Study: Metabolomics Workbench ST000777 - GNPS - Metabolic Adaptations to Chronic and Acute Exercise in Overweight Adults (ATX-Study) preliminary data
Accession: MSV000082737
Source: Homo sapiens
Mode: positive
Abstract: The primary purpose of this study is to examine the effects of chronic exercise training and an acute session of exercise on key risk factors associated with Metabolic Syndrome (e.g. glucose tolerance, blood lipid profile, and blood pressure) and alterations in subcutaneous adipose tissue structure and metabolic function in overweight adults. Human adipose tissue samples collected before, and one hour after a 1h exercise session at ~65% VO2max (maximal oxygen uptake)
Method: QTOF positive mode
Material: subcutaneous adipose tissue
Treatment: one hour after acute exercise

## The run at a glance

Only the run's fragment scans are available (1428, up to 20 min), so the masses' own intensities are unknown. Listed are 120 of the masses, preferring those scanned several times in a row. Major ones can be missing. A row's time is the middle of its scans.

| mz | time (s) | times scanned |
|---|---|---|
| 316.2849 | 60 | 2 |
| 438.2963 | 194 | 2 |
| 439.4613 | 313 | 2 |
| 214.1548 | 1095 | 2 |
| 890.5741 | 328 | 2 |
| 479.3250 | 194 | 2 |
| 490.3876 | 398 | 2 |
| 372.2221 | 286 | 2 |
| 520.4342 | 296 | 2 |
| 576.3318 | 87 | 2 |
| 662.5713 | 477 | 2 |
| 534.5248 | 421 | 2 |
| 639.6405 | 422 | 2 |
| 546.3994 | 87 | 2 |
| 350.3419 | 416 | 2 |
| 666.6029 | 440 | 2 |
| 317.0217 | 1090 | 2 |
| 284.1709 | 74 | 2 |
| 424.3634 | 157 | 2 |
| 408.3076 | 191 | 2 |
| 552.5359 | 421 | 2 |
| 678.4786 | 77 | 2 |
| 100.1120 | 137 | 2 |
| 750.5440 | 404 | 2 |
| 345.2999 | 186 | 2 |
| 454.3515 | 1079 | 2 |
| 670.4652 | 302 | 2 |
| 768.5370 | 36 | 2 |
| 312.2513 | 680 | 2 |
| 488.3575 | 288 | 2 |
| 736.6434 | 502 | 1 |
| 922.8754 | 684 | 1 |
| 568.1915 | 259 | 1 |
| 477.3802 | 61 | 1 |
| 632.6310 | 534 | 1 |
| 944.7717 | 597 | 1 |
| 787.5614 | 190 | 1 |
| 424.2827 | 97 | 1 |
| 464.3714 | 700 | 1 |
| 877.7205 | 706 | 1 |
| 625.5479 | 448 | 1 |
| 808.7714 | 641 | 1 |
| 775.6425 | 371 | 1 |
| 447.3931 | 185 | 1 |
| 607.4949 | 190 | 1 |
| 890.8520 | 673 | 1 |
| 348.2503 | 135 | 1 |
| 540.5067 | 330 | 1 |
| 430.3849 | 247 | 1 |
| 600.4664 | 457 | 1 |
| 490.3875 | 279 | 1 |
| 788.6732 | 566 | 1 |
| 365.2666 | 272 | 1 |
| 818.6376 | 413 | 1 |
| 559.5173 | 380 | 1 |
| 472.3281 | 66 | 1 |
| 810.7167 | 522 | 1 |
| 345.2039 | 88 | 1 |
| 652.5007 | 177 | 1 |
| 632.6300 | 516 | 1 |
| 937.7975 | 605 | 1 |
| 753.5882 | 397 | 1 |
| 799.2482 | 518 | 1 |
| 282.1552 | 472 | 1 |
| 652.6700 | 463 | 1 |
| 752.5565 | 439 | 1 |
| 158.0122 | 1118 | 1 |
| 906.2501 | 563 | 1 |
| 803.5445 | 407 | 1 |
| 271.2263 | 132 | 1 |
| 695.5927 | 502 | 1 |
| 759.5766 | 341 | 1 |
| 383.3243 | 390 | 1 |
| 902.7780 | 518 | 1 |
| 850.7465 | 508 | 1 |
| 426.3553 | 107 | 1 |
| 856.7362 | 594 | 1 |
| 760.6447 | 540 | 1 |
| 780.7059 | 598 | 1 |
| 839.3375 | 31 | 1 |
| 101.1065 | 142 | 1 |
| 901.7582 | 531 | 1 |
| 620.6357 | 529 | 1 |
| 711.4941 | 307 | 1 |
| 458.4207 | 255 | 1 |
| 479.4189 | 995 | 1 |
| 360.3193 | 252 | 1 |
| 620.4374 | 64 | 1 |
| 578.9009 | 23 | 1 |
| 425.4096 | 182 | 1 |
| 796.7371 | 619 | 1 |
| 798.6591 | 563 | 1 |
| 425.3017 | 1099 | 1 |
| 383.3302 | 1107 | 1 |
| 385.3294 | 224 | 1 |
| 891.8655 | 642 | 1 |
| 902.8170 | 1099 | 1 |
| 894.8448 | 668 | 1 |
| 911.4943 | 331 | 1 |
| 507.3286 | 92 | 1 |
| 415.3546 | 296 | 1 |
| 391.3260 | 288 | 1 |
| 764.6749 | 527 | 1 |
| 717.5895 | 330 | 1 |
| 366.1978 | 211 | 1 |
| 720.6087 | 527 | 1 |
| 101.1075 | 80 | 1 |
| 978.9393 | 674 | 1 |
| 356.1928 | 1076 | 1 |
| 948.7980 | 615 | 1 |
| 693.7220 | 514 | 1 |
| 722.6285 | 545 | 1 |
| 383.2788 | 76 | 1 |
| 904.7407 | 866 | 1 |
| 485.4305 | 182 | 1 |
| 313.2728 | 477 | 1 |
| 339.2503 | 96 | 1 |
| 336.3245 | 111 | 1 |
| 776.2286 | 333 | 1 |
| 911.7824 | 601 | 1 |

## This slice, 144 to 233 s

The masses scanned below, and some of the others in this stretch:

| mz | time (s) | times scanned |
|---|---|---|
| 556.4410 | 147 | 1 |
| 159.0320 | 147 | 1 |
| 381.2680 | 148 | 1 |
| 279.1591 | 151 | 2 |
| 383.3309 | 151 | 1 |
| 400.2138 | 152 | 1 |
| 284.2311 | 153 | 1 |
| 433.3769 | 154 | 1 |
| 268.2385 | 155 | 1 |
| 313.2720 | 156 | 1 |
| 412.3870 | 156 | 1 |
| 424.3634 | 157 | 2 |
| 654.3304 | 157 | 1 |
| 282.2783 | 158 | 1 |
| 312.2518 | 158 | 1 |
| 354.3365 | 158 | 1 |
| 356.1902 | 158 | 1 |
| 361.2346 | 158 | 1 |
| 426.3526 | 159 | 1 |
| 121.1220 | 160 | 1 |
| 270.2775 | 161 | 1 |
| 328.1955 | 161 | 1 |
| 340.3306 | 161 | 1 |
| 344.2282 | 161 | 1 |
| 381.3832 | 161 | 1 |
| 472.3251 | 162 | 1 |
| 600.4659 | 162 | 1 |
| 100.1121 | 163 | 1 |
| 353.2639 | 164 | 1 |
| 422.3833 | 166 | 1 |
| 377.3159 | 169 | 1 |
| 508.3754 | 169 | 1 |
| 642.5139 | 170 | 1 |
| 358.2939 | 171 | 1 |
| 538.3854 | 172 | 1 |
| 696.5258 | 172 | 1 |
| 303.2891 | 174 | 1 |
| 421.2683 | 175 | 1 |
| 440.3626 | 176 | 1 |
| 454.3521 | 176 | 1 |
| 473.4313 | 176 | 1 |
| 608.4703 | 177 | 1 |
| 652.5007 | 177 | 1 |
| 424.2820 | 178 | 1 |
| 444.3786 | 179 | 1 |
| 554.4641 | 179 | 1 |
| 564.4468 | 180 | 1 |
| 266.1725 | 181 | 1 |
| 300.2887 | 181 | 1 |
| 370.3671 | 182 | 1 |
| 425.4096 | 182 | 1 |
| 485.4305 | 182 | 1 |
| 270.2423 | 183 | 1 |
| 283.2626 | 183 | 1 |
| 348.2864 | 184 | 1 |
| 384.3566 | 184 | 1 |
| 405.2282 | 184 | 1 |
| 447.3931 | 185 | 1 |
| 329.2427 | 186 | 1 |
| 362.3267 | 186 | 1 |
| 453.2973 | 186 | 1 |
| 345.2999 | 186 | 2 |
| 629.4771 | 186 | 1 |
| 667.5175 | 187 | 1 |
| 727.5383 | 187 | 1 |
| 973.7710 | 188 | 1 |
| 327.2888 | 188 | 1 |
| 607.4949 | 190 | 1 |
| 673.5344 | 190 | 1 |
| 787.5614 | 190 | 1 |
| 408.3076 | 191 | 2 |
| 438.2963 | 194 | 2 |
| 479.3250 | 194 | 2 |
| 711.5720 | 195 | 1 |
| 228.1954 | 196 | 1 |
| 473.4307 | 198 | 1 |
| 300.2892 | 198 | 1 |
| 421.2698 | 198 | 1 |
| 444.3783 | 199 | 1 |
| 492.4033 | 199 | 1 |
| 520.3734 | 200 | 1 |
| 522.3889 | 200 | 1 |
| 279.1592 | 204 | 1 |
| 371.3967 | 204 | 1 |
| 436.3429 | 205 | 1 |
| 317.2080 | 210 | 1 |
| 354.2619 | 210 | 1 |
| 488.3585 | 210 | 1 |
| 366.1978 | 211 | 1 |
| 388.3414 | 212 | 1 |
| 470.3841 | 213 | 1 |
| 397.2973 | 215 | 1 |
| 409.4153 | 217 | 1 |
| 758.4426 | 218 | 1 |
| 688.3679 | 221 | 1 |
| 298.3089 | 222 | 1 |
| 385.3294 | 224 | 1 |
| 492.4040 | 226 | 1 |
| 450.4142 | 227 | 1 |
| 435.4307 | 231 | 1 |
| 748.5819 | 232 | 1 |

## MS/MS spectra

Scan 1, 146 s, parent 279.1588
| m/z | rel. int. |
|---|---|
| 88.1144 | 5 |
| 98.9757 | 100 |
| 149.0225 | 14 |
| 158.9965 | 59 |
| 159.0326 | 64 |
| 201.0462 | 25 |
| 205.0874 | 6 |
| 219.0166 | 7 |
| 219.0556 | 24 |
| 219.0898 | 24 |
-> Likely calcium adduct ion: CaC10H27N2O4+. Estimated probability 0.73.

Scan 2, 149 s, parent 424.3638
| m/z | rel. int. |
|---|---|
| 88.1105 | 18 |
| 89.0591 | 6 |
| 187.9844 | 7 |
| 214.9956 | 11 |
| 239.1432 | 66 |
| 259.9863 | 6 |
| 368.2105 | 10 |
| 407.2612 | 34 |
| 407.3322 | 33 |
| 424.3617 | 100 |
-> Tentative composition C22H50NO6+. This scan alone may not settle the call.

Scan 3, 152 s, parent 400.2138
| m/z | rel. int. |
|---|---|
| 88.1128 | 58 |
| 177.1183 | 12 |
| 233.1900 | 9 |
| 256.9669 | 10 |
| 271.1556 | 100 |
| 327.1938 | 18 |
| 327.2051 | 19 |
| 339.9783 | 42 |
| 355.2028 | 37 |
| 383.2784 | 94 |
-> By mass alone: 88.1128 C5H14N+.

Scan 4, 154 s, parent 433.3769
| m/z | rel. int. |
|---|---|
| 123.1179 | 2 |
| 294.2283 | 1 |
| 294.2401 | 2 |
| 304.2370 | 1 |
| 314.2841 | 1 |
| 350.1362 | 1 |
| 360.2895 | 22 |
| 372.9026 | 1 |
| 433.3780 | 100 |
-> Tentative composition C27H49N2O2+. Estimated probability 0.74.
Assigned peaks:
- m/z 123.1179 C9H15+
- m/z 360.2895 C23H38NO2+
- m/z 433.3780 precursor

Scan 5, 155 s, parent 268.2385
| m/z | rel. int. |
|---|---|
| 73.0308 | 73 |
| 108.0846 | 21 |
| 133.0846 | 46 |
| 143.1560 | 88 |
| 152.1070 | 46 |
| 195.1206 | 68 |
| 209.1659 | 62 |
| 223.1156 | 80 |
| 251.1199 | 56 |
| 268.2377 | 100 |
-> Neutral losses: C3H9N to 209.1659.

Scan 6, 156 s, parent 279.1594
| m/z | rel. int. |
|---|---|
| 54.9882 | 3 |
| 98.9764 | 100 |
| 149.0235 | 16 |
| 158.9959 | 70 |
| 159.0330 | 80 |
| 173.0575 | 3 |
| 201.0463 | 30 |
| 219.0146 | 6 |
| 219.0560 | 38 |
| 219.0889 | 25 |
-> Likely calcium adduct ion: CaC10H27N2O4+. Estimated probability 0.73.

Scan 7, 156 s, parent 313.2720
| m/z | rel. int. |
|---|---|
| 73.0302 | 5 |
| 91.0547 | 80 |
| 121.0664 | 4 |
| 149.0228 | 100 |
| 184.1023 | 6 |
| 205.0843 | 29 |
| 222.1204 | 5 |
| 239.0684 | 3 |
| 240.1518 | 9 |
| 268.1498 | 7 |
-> Tentative composition C19H37O3+. May be an in-source fragment.

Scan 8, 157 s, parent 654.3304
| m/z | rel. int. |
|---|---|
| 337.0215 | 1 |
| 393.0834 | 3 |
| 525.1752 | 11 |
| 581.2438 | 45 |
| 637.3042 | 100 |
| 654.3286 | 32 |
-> Tentatively CC(C)(C)c1ccc(OP2(=O)OCC3(CO2)COP(=O)(Oc2ccc(C(C)(C)C)cc2C(C)(C)C)OC3)c(C(C)(C)C)c1 (C33H50O8P2, [M+NH4]+). Estimated probability 0.63.
Structure candidates for C33H50O8P2 [M+NH4]+, most likely first:
- CC(C)(C)c1ccc(OP2(=O)OCC3(CO2)COP(=O)(Oc2ccc(C(C)(C)C)cc2C(C)(C)C)OC3)c(C(C)(C)C)c1 0.63
- something else 0.37
Assigned peaks:
- m/z 581.2438 C29H43O8P2+
- m/z 637.3042 C33H51O8P2+
- m/z 654.3286 precursor

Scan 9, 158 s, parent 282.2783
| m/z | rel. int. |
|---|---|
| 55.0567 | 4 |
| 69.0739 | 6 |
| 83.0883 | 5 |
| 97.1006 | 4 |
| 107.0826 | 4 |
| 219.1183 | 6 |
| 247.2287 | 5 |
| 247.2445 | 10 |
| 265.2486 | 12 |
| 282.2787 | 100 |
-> Composition C18H36NO+; not identified further.

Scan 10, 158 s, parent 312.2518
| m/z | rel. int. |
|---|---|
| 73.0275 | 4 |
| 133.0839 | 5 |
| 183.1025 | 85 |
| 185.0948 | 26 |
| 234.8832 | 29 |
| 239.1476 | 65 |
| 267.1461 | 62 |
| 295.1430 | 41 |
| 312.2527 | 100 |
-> [M+NH4]+ of C18H30O3; a weak lead is NP-40, CC(C)(C)CC(C)(C)c1ccc(OCCOCCO)cc1 or something close to it.

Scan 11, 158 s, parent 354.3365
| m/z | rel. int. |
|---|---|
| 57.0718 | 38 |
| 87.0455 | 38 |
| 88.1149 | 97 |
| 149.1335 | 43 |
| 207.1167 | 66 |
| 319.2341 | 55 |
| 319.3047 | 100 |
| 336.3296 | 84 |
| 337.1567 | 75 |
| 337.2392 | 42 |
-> Tentative composition C22H44NO2+.

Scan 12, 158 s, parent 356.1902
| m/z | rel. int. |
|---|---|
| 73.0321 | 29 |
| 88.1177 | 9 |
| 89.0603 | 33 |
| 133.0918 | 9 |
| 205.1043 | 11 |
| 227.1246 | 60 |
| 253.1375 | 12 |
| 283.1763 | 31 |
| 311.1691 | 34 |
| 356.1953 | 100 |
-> Tentative composition C14H30NO9+. The call may need more than this one scan.

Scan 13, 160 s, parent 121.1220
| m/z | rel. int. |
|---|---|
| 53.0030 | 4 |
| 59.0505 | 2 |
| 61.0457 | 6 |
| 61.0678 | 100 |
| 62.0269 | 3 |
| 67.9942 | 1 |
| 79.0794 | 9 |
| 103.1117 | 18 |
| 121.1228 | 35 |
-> Tentative composition C6H17O2+. Some main peaks are unassigned, so the spectrum may be mixed.

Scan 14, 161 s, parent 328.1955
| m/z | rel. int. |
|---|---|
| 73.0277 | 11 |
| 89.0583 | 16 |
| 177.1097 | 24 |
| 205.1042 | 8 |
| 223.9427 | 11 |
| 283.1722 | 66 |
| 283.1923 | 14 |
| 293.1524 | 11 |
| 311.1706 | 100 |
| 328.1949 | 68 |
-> Tentative composition C13H30NO8+. The call may need more than this one scan.

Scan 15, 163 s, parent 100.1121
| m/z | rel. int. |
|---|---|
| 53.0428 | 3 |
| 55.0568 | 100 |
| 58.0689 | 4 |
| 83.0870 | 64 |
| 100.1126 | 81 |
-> Tentative composition C6H14N+. This scan alone may not settle the call.

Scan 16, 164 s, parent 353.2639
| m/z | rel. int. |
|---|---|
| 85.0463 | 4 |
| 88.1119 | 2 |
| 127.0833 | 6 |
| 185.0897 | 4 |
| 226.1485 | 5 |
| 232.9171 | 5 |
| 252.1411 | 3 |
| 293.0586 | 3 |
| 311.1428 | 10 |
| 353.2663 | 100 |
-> By mass alone: 88.1119 C5H14N+.

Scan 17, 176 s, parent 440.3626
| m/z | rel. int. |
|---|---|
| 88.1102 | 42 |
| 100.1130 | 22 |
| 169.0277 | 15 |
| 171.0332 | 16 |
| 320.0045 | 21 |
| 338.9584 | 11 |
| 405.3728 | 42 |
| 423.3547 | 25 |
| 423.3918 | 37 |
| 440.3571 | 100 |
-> By mass alone: 100.1130 C6H14N+.

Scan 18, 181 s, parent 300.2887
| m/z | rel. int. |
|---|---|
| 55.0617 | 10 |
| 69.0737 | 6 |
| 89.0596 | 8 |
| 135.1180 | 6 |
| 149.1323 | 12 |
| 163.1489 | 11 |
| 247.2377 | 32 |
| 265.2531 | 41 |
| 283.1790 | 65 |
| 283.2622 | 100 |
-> Probably FA 18:1, C18H34O2, as [M+NH4]+. Estimated probability 0.70.
Assigned peaks:
- m/z 135.1180 C10H15+
- m/z 149.1323 C11H17+
- m/z 163.1489 C12H19+
- m/z 265.2531 C18H33O+
- m/z 283.2622 C18H35O2+

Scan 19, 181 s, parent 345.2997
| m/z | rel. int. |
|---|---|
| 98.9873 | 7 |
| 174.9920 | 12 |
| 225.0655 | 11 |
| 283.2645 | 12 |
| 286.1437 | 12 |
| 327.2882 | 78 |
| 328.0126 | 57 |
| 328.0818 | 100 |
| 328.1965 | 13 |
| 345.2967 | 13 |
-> Composition C20H41O4+; not identified further.

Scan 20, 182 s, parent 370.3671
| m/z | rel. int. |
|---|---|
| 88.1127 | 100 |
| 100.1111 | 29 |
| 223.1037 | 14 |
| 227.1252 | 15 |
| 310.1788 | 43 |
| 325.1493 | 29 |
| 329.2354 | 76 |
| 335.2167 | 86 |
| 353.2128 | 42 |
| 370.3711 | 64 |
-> Tentative composition C23H48NO2+.

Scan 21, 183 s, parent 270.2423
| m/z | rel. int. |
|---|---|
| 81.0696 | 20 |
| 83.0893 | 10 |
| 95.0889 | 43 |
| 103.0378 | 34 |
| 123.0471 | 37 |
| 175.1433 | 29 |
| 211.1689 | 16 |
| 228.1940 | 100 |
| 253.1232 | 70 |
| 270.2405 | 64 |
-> Composition C16H32NO2+; not identified further.

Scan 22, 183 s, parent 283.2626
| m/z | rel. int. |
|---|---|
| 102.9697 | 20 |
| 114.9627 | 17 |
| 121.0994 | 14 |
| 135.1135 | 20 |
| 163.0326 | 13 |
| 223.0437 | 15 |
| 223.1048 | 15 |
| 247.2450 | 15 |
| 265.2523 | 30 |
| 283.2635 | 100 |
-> Appears at about the same time as scan 18, and together they fit one molecule, C18H34O2, as [M+NH4]+ there and [M+H]+ here. So this ion is probably C18H35O2+.

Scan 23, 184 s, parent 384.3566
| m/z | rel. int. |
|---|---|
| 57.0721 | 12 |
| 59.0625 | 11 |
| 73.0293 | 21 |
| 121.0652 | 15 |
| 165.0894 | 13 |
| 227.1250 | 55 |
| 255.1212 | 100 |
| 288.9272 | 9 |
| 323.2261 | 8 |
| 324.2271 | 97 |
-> By mass alone: 121.0652 C8H9O+, 73.0293 C3H5O2+.

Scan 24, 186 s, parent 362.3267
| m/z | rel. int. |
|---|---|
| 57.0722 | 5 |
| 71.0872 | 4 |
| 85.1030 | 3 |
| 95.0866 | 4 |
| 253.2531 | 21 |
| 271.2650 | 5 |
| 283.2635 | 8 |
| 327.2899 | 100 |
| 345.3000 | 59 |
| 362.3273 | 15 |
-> Probably MG 17:0, C20H40O4, as [M+NH4]+. Estimated probability 0.83.
Assigned peaks:
- m/z 95.0866 C7H11+
- m/z 253.2531 C17H33O+
- m/z 271.2650 C17H35O2+
- m/z 283.2635 C18H35O2+
- m/z 327.2899 C20H39O3+
- m/z 345.3000 C20H41O4+
- m/z 362.3273 precursor

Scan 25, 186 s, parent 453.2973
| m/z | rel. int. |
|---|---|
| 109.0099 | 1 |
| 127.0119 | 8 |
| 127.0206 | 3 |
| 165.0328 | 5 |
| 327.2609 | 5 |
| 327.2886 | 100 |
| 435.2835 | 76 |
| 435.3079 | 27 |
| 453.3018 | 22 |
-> Tentative formulas, best first: C24H41N2O6+ 0.12.

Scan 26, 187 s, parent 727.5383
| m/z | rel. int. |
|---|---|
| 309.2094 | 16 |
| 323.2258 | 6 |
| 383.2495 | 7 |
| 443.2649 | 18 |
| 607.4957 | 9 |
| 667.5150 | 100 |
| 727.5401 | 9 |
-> Tentative formulas, best first: C40H76N2O7P+ 0.08.

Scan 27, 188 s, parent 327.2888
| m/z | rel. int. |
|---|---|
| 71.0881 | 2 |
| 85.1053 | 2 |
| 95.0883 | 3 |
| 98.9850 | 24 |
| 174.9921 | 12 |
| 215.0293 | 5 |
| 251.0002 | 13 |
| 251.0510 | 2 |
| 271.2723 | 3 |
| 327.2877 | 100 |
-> Tentative composition C20H39O3+. The call may need more than this one scan.

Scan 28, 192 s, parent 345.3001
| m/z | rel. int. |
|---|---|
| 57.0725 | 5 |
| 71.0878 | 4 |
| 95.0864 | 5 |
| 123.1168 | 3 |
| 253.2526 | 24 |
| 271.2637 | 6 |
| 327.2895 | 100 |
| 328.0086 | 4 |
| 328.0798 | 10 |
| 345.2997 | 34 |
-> Appears at about the same time as scan 24, and the two masses fit one molecule, C20H40O4, as [M+NH4]+ there and [M+H]+ here. Tentatively the lipid MG 17:0 (C20H40O4, [M+H]+). Estimated probability 0.62.
Assigned peaks:
- m/z 95.0864 C7H11+
- m/z 253.2526 C17H33O+
- m/z 271.2637 C17H35O2+
- m/z 327.2895 C20H39O3+
- m/z 345.2997 precursor

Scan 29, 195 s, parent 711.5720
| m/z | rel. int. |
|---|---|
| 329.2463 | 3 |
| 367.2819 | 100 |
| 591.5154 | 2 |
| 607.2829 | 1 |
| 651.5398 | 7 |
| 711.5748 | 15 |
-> Tentatively the lipid MG 17:0 (C20H40O4, [2M+Na]+). This ion alone may not settle the call. Estimated probability 0.57.
Assigned peaks:
- m/z 367.2819 C20H40NaO4+
- m/z 711.5748 precursor

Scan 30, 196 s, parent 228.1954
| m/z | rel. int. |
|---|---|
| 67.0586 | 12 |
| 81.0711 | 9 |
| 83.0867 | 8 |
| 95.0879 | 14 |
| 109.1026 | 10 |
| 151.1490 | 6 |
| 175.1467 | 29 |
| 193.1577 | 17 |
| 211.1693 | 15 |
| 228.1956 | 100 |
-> Composition C13H26NO2+; not identified further.

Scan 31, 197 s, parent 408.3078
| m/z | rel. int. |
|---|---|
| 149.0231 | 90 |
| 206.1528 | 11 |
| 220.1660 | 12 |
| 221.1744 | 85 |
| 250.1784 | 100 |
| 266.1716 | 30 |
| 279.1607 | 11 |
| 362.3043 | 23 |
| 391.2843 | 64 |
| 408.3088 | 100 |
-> Composition C24H42NO4+; not identified further. Estimated probability 0.93. Likely class: Benzene and substituted derivatives. This scan alone may not settle the call.
Assigned peaks:
- m/z 149.0231 C8H5O3+
- m/z 221.1744 C11H25O4+
- m/z 279.1607 C16H23O4+
- m/z 362.3043 C23H40NO2+
- m/z 391.2843 C24H39O4+
- m/z 408.3088 precursor

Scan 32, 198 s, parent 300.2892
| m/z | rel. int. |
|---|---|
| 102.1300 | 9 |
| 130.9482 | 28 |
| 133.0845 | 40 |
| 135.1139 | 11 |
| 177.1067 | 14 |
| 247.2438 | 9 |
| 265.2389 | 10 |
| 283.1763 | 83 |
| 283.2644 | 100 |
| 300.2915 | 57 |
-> Composition C18H38NO2+; not identified further.

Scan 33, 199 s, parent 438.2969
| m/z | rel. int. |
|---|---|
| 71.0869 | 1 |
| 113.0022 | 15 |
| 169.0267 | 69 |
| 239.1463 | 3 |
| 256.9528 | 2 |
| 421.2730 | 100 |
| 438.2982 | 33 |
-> Neutral losses: NH3 to 421.2730. Tentative formulas, best first: C21H45NO6P+ 0.57. Assuming C21H45NO6P+: fragments: 421.2730 C21H42O6P+, 169.0267 C4H10O5P+.

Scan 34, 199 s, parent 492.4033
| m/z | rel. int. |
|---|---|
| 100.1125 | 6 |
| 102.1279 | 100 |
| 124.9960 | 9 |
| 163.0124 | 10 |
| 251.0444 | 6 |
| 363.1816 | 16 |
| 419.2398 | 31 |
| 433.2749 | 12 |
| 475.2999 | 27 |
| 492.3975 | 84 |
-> By mass alone: 102.1279 C6H16N+, 100.1125 C6H14N+.

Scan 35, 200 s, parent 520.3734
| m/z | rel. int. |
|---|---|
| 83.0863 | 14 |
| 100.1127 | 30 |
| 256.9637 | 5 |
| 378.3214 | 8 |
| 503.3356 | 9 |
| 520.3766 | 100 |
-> By mass alone: 100.1127 C6H14N+, 83.0863 C6H11+. Tentative formulas, best first: C27H55NO6P+ 0.49; C29H50N3O5+ 0.16.

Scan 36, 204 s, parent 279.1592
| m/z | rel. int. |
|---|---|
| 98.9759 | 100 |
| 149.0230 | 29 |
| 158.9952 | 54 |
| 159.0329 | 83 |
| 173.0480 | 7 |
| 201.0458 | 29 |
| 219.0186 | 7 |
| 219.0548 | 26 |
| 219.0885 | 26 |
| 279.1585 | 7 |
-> Likely calcium adduct ion: CaC10H27N2O4+. Estimated probability 0.73.

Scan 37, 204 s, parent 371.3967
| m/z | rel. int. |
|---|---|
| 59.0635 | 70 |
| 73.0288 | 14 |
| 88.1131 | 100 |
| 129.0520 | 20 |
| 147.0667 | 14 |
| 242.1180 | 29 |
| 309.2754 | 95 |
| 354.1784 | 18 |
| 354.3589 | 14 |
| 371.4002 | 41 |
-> By mass alone: 88.1131 C5H14N+, 73.0288 C3H5O2+.

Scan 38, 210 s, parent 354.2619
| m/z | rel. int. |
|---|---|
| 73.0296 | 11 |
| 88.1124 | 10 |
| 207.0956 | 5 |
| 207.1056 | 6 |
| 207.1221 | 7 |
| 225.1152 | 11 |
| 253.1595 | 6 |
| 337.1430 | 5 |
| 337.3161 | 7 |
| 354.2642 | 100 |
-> Tentative composition C20H36NO4+.

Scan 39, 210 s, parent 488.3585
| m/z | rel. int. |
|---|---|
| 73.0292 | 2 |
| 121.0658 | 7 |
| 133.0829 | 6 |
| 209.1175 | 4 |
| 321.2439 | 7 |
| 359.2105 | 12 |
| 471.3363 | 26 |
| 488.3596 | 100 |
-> By mass alone: 121.0658 C8H9O+, 73.0292 C3H5O2+.

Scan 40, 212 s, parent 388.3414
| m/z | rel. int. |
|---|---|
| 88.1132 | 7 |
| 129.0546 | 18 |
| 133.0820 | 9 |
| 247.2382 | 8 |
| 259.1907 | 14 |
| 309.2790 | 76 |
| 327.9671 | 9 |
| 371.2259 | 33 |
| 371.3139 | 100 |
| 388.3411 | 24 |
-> [M+NH4]+ of C22H42O4; a weak lead is 2-(2-hydroxyethoxy)ethyl (Z)-octadec-9-enoate, CCCCCCCCC=CCCCCCCCC(=O)OCCOCCO or something close to it. Estimated probability 0.55.
Assigned peaks:
- m/z 129.0546 C6H9O3+
- m/z 259.1907 C14H27O4+
- m/z 309.2790 C20H37O2+
- m/z 371.3139 C22H43O4+
- m/z 388.3411 precursor

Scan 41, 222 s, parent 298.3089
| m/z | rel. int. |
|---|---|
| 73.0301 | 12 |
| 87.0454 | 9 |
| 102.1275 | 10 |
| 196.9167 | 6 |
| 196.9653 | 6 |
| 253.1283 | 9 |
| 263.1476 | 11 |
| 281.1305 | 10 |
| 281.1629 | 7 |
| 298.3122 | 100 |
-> Tentative composition C19H40NO+.

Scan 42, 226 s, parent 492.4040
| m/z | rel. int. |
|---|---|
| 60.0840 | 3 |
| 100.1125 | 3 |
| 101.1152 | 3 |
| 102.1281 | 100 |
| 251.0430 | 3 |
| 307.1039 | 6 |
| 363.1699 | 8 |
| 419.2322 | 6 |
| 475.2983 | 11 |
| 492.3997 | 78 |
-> By mass alone: 102.1281 C6H16N+. Tentative formulas, best first: C30H54NO4+ 0.39.

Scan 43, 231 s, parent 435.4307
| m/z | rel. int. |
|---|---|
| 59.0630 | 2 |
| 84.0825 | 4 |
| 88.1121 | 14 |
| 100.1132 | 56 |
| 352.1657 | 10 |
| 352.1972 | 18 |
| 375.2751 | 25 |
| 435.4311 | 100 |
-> By mass alone: 100.1132 C6H14N+, 88.1121 C5H14N+.

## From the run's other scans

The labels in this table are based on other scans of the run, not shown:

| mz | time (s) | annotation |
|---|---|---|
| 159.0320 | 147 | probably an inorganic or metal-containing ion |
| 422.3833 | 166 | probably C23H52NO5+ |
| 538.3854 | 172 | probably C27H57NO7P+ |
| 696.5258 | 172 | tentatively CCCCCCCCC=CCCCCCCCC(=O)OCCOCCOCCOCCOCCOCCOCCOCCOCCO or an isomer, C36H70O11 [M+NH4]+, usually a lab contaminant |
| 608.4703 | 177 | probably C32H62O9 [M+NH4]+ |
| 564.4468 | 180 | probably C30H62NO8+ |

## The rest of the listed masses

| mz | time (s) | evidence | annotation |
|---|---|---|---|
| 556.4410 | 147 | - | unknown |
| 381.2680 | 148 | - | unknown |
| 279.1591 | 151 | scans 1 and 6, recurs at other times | probably a calcium adduct ion (perhaps background, or a peak's tail) |
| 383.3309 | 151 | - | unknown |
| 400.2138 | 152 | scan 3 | unknown |
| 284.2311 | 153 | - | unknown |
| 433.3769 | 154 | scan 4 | tentatively C27H49N2O2+ |
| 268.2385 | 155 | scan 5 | unknown |
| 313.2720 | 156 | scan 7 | tentatively C19H37O3+ |
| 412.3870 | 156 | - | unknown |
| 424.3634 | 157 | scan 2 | tentatively C22H50NO6+ |
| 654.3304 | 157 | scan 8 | tentatively CC(C)(C)c1ccc(OP2(=O)OCC3(CO2)COP(=O)(Oc2ccc(C(C)(C)C)cc2C(C)(C)C)OC3)c(C(C)(C)C)c1, C33H50O8P2 [M+NH4]+, usually a lab contaminant |
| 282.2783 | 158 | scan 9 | probably C18H36NO+ |
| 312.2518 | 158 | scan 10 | tentatively NP-40 or an isomer, C18H30O3 [M+NH4]+, usually a lab contaminant |
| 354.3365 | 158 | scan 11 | tentatively C22H44NO2+ |
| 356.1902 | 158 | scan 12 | tentatively C14H30NO9+ |
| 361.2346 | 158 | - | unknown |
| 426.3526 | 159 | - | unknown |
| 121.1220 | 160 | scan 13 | tentatively C6H17O2+ (the spectrum may be mixed) |
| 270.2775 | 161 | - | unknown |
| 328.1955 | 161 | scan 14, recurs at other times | tentatively C13H30NO8+ (perhaps background, or a peak's tail) |
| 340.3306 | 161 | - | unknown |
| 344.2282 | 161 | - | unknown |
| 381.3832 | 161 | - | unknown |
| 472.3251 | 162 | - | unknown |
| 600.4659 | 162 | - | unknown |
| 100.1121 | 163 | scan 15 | tentatively C6H14N+ |
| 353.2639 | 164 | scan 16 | unknown |
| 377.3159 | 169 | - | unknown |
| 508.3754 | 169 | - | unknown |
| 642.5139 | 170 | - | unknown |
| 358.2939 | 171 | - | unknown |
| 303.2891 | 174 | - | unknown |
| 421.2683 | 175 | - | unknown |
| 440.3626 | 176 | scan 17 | unknown |
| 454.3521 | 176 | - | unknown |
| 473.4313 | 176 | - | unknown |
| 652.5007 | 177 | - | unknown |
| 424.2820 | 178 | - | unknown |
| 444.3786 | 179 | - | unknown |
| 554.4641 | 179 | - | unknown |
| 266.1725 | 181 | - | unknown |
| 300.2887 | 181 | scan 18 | likely FA 18:1, C18H34O2 [M+NH4]+ |
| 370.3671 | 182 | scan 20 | tentatively C23H48NO2+ |
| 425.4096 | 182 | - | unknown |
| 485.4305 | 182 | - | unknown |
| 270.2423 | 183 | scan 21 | probably C16H32NO2+ |
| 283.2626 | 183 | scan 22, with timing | probably [M+H]+ of the molecule that gives 300.2887 (likely FA 18:1) |
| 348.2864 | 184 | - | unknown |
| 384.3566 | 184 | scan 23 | unknown |
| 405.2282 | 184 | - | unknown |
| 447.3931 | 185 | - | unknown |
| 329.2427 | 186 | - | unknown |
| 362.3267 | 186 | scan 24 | likely MG 17:0, C20H40O4 [M+NH4]+ |
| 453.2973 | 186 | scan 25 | unknown |
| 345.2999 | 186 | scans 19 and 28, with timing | probably [M+H]+ of the molecule that gives 362.3267 (likely MG 17:0) |
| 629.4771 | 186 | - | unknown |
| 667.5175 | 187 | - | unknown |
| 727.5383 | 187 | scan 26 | unknown |
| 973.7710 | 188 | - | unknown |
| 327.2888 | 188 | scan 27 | tentatively C20H39O3+ |
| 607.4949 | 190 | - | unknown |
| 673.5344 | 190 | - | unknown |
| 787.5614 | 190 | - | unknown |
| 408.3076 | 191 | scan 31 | probably C24H42NO4+ |
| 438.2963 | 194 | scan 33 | unknown |
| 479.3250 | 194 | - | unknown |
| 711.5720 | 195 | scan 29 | tentatively MG 17:0, C20H40O4 [2M+Na]+ |
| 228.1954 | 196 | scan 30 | probably C13H26NO2+ |
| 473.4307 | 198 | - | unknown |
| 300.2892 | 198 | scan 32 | probably C18H38NO2+ |
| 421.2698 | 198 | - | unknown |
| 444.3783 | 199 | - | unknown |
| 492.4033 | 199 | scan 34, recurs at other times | unknown (perhaps background, or a peak's tail) |
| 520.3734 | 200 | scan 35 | unknown |
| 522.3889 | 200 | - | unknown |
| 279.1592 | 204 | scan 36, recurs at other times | probably a calcium adduct ion (perhaps background, or a peak's tail) |
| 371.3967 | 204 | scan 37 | unknown |
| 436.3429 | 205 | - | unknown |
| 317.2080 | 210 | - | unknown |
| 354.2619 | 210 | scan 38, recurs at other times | tentatively C20H36NO4+ (perhaps background, or a peak's tail) |
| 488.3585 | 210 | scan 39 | unknown |
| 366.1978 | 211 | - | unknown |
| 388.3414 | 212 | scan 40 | tentatively 2-(2-hydroxyethoxy)ethyl (Z)-octadec-9-enoate or an isomer, C22H42O4 [M+NH4]+, usually a lab contaminant |
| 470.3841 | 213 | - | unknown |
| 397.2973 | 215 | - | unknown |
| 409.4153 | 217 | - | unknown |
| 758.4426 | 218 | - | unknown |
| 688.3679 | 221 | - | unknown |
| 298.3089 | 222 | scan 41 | tentatively C19H40NO+ |
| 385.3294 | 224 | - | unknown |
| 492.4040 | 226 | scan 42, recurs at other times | unknown (perhaps background, or a peak's tail) |
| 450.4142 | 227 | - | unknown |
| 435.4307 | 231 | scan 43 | unknown |
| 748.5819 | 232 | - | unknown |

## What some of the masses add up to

- At 181 s, 2 masses probably come from one molecule, likely FA 18:1 (C18H34O2): 300.2887 [M+NH4]+ and 283.2626 [M+H]+.
- At 186 s, 2 masses probably come from one molecule, likely MG 17:0 (C20H40O4): 362.3267 [M+NH4]+ and 345.2999 [M+H]+.